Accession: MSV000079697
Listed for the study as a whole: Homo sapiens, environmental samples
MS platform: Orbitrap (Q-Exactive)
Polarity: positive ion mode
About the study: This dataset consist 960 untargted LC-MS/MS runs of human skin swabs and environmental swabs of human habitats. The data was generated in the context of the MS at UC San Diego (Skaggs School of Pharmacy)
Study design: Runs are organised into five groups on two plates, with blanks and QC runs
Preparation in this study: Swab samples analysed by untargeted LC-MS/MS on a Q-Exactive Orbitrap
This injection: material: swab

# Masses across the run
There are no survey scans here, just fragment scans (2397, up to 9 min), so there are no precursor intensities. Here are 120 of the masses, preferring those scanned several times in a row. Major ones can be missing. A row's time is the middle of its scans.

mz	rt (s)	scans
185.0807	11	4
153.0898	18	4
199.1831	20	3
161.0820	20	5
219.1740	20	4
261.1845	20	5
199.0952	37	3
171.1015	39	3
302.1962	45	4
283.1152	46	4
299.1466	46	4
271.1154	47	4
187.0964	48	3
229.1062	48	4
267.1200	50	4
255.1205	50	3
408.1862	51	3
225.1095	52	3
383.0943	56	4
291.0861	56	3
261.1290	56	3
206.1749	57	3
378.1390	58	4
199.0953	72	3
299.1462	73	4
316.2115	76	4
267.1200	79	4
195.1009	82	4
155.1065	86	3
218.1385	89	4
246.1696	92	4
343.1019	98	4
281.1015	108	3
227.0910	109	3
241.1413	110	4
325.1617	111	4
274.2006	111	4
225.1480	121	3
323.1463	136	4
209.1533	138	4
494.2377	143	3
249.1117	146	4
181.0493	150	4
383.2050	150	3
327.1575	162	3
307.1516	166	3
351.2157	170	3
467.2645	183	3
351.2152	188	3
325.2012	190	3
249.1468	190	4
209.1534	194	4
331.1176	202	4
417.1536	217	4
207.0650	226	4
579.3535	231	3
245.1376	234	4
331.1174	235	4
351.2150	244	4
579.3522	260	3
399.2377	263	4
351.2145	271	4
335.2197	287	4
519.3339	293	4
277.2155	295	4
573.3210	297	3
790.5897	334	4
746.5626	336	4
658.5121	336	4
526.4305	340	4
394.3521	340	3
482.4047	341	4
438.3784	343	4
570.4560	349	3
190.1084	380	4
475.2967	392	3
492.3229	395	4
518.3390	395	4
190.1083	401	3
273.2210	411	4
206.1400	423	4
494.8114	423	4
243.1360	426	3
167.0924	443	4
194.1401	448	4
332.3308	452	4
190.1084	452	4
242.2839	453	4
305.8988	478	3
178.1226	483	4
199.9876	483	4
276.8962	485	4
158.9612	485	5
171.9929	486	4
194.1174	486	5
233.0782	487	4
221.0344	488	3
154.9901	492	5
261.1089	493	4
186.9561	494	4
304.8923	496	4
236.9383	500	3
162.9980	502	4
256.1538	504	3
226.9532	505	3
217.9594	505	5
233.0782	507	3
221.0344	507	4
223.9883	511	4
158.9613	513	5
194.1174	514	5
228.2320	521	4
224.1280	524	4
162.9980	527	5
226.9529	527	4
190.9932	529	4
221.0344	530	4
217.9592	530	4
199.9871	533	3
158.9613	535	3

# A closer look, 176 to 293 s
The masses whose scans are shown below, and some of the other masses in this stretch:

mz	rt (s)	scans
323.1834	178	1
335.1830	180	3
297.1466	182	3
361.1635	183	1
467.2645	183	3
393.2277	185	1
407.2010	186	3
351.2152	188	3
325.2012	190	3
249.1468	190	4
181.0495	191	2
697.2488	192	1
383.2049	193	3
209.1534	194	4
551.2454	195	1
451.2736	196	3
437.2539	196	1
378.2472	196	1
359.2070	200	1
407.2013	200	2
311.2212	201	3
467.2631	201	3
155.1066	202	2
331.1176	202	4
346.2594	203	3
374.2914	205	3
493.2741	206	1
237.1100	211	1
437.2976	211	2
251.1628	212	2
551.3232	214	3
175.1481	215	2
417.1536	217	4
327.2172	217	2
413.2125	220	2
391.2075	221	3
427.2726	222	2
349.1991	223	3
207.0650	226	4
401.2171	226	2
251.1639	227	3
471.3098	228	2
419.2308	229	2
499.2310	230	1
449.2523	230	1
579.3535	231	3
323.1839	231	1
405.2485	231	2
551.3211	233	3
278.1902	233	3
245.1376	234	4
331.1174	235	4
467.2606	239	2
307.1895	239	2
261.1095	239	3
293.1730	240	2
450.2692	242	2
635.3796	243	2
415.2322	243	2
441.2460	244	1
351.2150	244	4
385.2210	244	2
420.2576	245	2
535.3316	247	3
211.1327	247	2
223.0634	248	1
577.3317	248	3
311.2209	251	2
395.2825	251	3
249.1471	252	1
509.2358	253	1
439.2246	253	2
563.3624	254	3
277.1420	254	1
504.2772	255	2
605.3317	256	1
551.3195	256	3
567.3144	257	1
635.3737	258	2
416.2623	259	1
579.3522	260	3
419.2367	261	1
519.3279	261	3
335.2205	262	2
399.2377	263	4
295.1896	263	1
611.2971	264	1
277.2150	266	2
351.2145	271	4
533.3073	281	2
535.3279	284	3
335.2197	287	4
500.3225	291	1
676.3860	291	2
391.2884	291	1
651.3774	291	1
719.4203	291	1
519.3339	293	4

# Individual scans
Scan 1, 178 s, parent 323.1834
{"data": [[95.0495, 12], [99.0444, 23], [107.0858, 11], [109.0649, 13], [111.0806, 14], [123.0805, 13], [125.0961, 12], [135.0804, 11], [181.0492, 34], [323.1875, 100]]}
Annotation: Small ions: 111.0806 C7H11O+, 109.0649 C7H9O+, 107.0858 C8H11+, 99.0444 C5H7O2+, 95.0495 C6H7O+. Formula: undetermined. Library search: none.

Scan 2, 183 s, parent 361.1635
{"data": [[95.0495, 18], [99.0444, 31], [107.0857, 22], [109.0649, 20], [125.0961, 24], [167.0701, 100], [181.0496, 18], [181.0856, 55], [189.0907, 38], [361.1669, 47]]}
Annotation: Best ion formula, uncertain: C20H25O6+. A better scan would help confirm this.

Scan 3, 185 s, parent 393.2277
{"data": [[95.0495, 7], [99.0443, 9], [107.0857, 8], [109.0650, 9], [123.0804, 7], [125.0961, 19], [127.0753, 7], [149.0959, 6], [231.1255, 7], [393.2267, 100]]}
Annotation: Small ions: 127.0753 C7H11O2+, 109.0650 C7H9O+, 107.0857 C8H11+, 99.0443 C5H7O2+, 95.0495 C6H7O+. Tentative formulas, best first: C22H33O6+, score 0.71. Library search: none.

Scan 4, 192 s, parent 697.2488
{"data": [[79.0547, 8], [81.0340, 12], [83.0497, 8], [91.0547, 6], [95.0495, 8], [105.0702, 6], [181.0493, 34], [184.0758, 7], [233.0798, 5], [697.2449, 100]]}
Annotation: Small ions: 105.0702 C8H9+, 95.0495 C6H7O+, 83.0497 C5H7O+, 81.0340 C5H5O+, 79.0547 C6H7+. Formula: undetermined. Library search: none.

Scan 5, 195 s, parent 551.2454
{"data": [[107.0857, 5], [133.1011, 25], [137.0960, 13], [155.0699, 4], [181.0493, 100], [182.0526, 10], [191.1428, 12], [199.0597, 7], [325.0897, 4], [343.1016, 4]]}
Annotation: Ion C28H39O11+, likely [M+H]+ of C28H38O11; structure open. A better scan would help confirm this.
Ranked candidates for C28H38O11 [M+H]+:
  COc1cc(C(=O)OCC2OC(OC(C)C=CC3C(C)=CC(=O)CC3(C)C)C(O)C(O)C2O)cc(OC)c1O (in silico) (0.16)
  none of these (0.84)

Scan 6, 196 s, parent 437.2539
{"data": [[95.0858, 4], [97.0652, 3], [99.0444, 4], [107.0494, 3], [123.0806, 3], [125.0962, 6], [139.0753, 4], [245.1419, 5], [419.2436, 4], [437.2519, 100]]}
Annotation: Neutral losses: H2O to 419.2436. Small ions: 107.0494 C7H7O+, 99.0444 C5H7O2+, 97.0652 C6H9O+, 95.0858 C7H11+. Formula: undetermined. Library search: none.

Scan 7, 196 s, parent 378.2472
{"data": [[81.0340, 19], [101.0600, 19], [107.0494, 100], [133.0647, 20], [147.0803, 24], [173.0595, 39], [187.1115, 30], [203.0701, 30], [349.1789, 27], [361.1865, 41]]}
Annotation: Ion C18H36NO7+, likely [M+NH4]+ of C18H32O7; structure open. A better scan would help confirm this.

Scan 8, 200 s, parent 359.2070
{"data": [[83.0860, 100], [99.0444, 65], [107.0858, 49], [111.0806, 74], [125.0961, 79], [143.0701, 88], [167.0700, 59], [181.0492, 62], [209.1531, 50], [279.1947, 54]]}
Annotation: Small ions: 143.0701 C7H11O3+, 111.0806 C7H11O+, 107.0858 C8H11+, 99.0444 C5H7O2+, 83.0860 C6H11+. Tentative formulas, best first: C19H27N4O3+, score 0.56; C18H31O7+, score 0.24. The first would be C19H26N4O3 as [M+H]+. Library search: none.

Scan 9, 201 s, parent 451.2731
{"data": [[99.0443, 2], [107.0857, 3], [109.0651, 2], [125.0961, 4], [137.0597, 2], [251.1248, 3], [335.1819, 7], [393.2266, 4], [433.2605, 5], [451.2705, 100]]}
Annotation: Small ions: 109.0651 C7H9O+, 107.0857 C8H11+, 99.0443 C5H7O2+. Formula: undetermined. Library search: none.

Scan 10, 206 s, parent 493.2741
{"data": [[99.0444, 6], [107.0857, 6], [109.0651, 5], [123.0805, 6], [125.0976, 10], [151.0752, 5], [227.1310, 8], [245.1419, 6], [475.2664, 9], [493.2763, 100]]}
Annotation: Best ion formula, uncertain: C25H42NaO8+. A better scan would help confirm this.
Ranked candidates for C25H42O8 [M+Na]+:
  ciguatoxin IJKLM ring fragment, CC1CC(CO)C(O)OC2CC3OC4C(C)C(C)C5(CCCO5)OC4C(O)C(C)C3OC2C1 (0.13)
  COC1C(C)OC(C)(CC(C)C=CC=C(C)C2OC(CC(=O)O)CC(O)C2(C)O)C(O)C1C (0.03)
  none of these (0.84)

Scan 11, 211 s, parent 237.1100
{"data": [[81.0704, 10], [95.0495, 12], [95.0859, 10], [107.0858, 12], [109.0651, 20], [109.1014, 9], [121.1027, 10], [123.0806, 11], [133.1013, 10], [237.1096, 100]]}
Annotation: Ion C11H18NaO4+, likely [M+Na]+ of C11H18O4; structure open. A better scan would help confirm this.

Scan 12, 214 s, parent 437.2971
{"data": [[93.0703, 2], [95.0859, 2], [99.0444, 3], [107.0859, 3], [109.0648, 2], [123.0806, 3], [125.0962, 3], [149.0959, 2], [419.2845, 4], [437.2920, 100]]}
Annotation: Small ions: 109.0648 C7H9O+, 107.0859 C8H11+, 99.0444 C5H7O2+, 95.0859 C7H11+, 93.0703 C7H9+. Formula: undetermined. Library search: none.

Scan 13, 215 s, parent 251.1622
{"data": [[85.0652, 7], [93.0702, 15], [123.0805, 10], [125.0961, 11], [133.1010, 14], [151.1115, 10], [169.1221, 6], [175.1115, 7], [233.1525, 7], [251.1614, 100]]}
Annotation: Neutral losses: H2O to 233.1525. Small ions: 169.1221 C10H17O2+, 151.1115 C10H15O+, 85.0652 C5H9O+. Formula: undetermined. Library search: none.

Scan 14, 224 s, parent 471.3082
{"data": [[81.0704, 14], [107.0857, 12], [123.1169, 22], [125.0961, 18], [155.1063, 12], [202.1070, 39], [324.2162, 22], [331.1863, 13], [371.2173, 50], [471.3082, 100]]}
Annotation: Small ions: 155.1063 C9H15O2+, 123.1169 C9H15+, 107.0857 C8H11+, 81.0704 C6H9+. Formula: undetermined. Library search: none.

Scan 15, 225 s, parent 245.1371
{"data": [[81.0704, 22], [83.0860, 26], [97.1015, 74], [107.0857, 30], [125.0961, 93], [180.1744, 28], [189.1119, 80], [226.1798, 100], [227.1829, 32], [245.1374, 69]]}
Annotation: Best ion formula, uncertain: C12H21O5+.

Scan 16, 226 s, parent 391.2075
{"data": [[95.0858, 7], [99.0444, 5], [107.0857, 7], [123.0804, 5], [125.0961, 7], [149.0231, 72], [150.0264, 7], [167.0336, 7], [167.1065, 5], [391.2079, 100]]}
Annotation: Small ions: 107.0857 C8H11+, 99.0444 C5H7O2+, 95.0858 C7H11+. Formula: undetermined. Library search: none.

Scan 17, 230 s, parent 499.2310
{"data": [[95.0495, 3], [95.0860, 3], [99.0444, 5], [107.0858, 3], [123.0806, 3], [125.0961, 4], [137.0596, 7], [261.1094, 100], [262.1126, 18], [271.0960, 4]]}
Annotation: Best ion formula, uncertain: C26H36NaO8+. A better scan would help confirm this.

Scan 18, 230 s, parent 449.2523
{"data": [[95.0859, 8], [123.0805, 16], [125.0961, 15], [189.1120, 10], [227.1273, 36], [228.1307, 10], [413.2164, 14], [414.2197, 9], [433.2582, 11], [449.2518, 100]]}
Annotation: Best ion formula, uncertain: C23H38NaO7+. A better scan would help confirm this.

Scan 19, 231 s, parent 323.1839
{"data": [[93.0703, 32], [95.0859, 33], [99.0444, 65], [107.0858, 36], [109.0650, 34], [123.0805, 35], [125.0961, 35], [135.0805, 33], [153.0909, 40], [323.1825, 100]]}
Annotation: Small ions: 109.0650 C7H9O+, 107.0858 C8H11+, 99.0444 C5H7O2+, 95.0859 C7H11+, 93.0703 C7H9+. Tentative formulas, best first: C18H27O5+, score 0.43. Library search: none. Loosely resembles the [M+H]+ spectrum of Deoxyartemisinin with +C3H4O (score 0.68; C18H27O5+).

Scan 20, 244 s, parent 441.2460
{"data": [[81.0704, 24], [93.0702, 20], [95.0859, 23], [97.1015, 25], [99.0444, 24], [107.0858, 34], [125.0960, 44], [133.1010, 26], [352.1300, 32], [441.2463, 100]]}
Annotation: Small ions: 107.0858 C8H11+, 99.0444 C5H7O2+, 97.1015 C7H13+, 95.0859 C7H11+, 81.0704 C6H9+. Formula: undetermined. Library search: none.

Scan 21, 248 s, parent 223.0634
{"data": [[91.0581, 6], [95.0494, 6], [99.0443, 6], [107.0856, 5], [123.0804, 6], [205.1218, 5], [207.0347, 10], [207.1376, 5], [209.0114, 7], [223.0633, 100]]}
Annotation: Small ions: 107.0856 C8H11+, 99.0443 C5H7O2+, 95.0494 C6H7O+. Formula: undetermined. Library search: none.

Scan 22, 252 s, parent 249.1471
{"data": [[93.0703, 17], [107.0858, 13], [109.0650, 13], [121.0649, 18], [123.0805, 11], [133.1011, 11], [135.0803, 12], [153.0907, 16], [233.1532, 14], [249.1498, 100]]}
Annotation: Best ion formula, uncertain: C15H21O3+. A better scan would help confirm this.

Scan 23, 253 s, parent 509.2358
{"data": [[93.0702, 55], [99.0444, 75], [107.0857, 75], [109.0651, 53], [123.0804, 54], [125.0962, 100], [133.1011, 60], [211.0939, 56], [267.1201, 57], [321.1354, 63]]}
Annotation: Small ions: 109.0651 C7H9O+, 107.0857 C8H11+, 99.0444 C5H7O2+, 93.0702 C7H9+. Formula: undetermined. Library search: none.

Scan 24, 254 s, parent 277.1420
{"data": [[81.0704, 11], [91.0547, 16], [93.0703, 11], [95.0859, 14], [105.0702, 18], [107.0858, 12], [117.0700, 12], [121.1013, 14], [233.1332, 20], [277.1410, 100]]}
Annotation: Small ions: 117.0700 C9H9+, 107.0858 C8H11+, 105.0702 C8H9+, 95.0859 C7H11+, 91.0547 C7H7+. Often a marker: 91.0547 (benzyl or tropylium); isomers are possible. Formula: undetermined. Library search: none.

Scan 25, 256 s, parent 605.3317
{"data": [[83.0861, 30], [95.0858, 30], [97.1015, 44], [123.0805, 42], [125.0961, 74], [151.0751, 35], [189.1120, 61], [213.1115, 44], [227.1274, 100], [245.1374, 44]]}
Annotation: Small ions: 97.1015 C7H13+, 95.0858 C7H11+, 83.0861 C6H11+. Tentative formulas, best first: C33H49O10+, score 0.80. The first would be C33H48O10 as [M+H]+. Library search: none.

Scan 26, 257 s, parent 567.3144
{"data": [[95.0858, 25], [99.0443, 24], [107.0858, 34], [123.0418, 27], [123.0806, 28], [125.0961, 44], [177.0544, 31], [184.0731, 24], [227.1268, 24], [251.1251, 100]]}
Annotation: Small ions: 107.0858 C8H11+, 99.0443 C5H7O2+, 95.0858 C7H11+. Formula: undetermined. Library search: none.

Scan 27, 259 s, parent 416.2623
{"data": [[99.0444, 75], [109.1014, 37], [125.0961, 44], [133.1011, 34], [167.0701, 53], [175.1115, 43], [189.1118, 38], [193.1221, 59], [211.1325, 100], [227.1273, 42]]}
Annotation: Ion C21H38NO7+, likely [M+NH4]+ of C21H34O7; structure open.

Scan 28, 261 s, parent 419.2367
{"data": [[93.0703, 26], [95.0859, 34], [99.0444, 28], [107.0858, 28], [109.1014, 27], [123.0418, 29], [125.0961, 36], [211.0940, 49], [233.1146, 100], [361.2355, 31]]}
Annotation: Small ions: 109.1014 C8H13+, 107.0858 C8H11+, 99.0444 C5H7O2+, 95.0859 C7H11+, 93.0703 C7H9+. Formula: undetermined. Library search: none.

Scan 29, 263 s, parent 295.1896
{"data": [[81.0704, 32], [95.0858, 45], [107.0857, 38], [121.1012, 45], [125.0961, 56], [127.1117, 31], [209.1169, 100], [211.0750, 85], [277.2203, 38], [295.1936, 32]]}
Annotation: Ion C17H27O4+, likely [M+H]+ of C17H26O4; structure open.

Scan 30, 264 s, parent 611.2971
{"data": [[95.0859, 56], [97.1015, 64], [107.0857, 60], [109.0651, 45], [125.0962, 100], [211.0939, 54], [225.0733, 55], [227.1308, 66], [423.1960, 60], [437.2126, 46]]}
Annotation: Small ions: 109.0651 C7H9O+, 107.0857 C8H11+, 97.1015 C7H13+, 95.0859 C7H11+. Formula: undetermined. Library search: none.

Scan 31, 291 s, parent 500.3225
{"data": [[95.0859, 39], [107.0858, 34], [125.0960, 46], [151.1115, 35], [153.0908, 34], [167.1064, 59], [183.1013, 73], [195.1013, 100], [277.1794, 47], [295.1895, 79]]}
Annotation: Ion C26H46NO8+, likely [M+NH4]+ of C26H42O8; structure open. A better scan would help confirm this.

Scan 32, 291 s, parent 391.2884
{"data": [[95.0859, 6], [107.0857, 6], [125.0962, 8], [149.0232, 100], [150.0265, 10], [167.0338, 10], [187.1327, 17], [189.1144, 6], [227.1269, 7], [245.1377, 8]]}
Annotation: Small ions: 107.0857 C8H11+, 95.0859 C7H11+. Formula: undetermined. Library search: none.

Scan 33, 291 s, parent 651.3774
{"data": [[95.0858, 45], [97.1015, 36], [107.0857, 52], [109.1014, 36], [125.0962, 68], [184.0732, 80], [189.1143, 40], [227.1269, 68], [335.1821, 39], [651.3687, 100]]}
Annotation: Small ions: 109.1014 C8H13+, 107.0857 C8H11+, 97.1015 C7H13+, 95.0858 C7H11+. Formula: undetermined. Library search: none.

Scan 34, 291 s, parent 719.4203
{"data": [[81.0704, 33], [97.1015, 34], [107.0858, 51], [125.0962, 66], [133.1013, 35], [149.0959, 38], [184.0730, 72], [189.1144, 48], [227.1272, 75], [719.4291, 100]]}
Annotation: Small ions: 107.0858 C8H11+, 97.1015 C7H13+, 81.0704 C6H9+. Formula: undetermined. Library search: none.

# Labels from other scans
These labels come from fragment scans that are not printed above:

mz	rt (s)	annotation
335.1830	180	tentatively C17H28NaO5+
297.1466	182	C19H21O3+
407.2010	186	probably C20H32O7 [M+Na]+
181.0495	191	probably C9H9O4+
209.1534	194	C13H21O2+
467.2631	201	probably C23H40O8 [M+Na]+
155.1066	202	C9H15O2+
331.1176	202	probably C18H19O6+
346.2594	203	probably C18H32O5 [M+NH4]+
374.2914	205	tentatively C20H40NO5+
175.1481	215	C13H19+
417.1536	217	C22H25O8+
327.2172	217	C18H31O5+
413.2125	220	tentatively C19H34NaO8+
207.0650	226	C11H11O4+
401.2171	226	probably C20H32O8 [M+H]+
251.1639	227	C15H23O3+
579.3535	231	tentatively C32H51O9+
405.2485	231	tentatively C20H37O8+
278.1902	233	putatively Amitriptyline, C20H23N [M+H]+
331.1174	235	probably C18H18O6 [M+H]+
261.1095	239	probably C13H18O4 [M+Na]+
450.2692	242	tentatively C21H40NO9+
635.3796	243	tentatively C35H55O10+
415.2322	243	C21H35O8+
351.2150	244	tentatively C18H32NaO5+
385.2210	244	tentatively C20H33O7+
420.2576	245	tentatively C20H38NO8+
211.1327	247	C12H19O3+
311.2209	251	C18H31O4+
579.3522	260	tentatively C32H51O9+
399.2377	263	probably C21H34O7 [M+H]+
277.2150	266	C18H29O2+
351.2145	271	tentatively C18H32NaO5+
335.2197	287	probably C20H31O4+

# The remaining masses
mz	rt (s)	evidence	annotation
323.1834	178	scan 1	unlabelled
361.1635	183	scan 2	tentatively C20H25O6+
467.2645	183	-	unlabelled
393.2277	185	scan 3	unlabelled
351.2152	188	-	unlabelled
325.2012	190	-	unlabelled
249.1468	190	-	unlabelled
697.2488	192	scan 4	unlabelled
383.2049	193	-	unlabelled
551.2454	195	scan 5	probably C28H38O11 [M+H]+
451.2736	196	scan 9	unlabelled
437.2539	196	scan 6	unlabelled
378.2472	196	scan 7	probably C18H32O7 [M+NH4]+
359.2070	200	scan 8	unlabelled
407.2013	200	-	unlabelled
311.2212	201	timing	probably [M+H-H2O]+ of the molecule that gives 346.2594 (C18H32O5)
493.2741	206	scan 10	tentatively C25H42NaO8+
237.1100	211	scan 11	probably C11H18O4 [M+Na]+
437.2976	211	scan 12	unlabelled
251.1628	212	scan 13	unlabelled
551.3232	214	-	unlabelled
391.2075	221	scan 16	unlabelled
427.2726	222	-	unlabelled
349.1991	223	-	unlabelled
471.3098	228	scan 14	unlabelled
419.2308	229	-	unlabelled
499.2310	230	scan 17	tentatively C26H36NaO8+
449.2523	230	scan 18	tentatively C23H38NaO7+
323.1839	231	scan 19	unlabelled
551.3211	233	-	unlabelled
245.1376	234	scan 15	tentatively C12H21O5+
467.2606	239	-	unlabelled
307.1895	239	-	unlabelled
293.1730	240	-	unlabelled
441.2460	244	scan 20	unlabelled
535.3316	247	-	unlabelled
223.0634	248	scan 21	unlabelled
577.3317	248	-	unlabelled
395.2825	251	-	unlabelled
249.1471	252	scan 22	tentatively C15H21O3+
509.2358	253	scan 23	unlabelled
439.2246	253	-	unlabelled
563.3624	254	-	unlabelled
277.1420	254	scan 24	unlabelled
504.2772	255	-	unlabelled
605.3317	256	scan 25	unlabelled
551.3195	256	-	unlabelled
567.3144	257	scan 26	unlabelled
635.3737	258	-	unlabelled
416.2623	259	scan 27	probably C21H34O7 [M+NH4]+
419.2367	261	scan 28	unlabelled
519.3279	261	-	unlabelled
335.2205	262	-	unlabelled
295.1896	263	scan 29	probably C17H26O4 [M+H]+
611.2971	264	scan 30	unlabelled
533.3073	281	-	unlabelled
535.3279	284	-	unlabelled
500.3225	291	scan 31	probably C26H42O8 [M+NH4]+
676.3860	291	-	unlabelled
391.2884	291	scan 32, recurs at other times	unlabelled (perhaps background, or a peak's tail)
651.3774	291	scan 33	unlabelled
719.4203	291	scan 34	unlabelled
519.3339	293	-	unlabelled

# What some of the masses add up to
- At 203 s, 2 masses probably come from one molecule, C18H32O5: 346.2594 [M+NH4]+ and 311.2212 [M+H-H2O]+.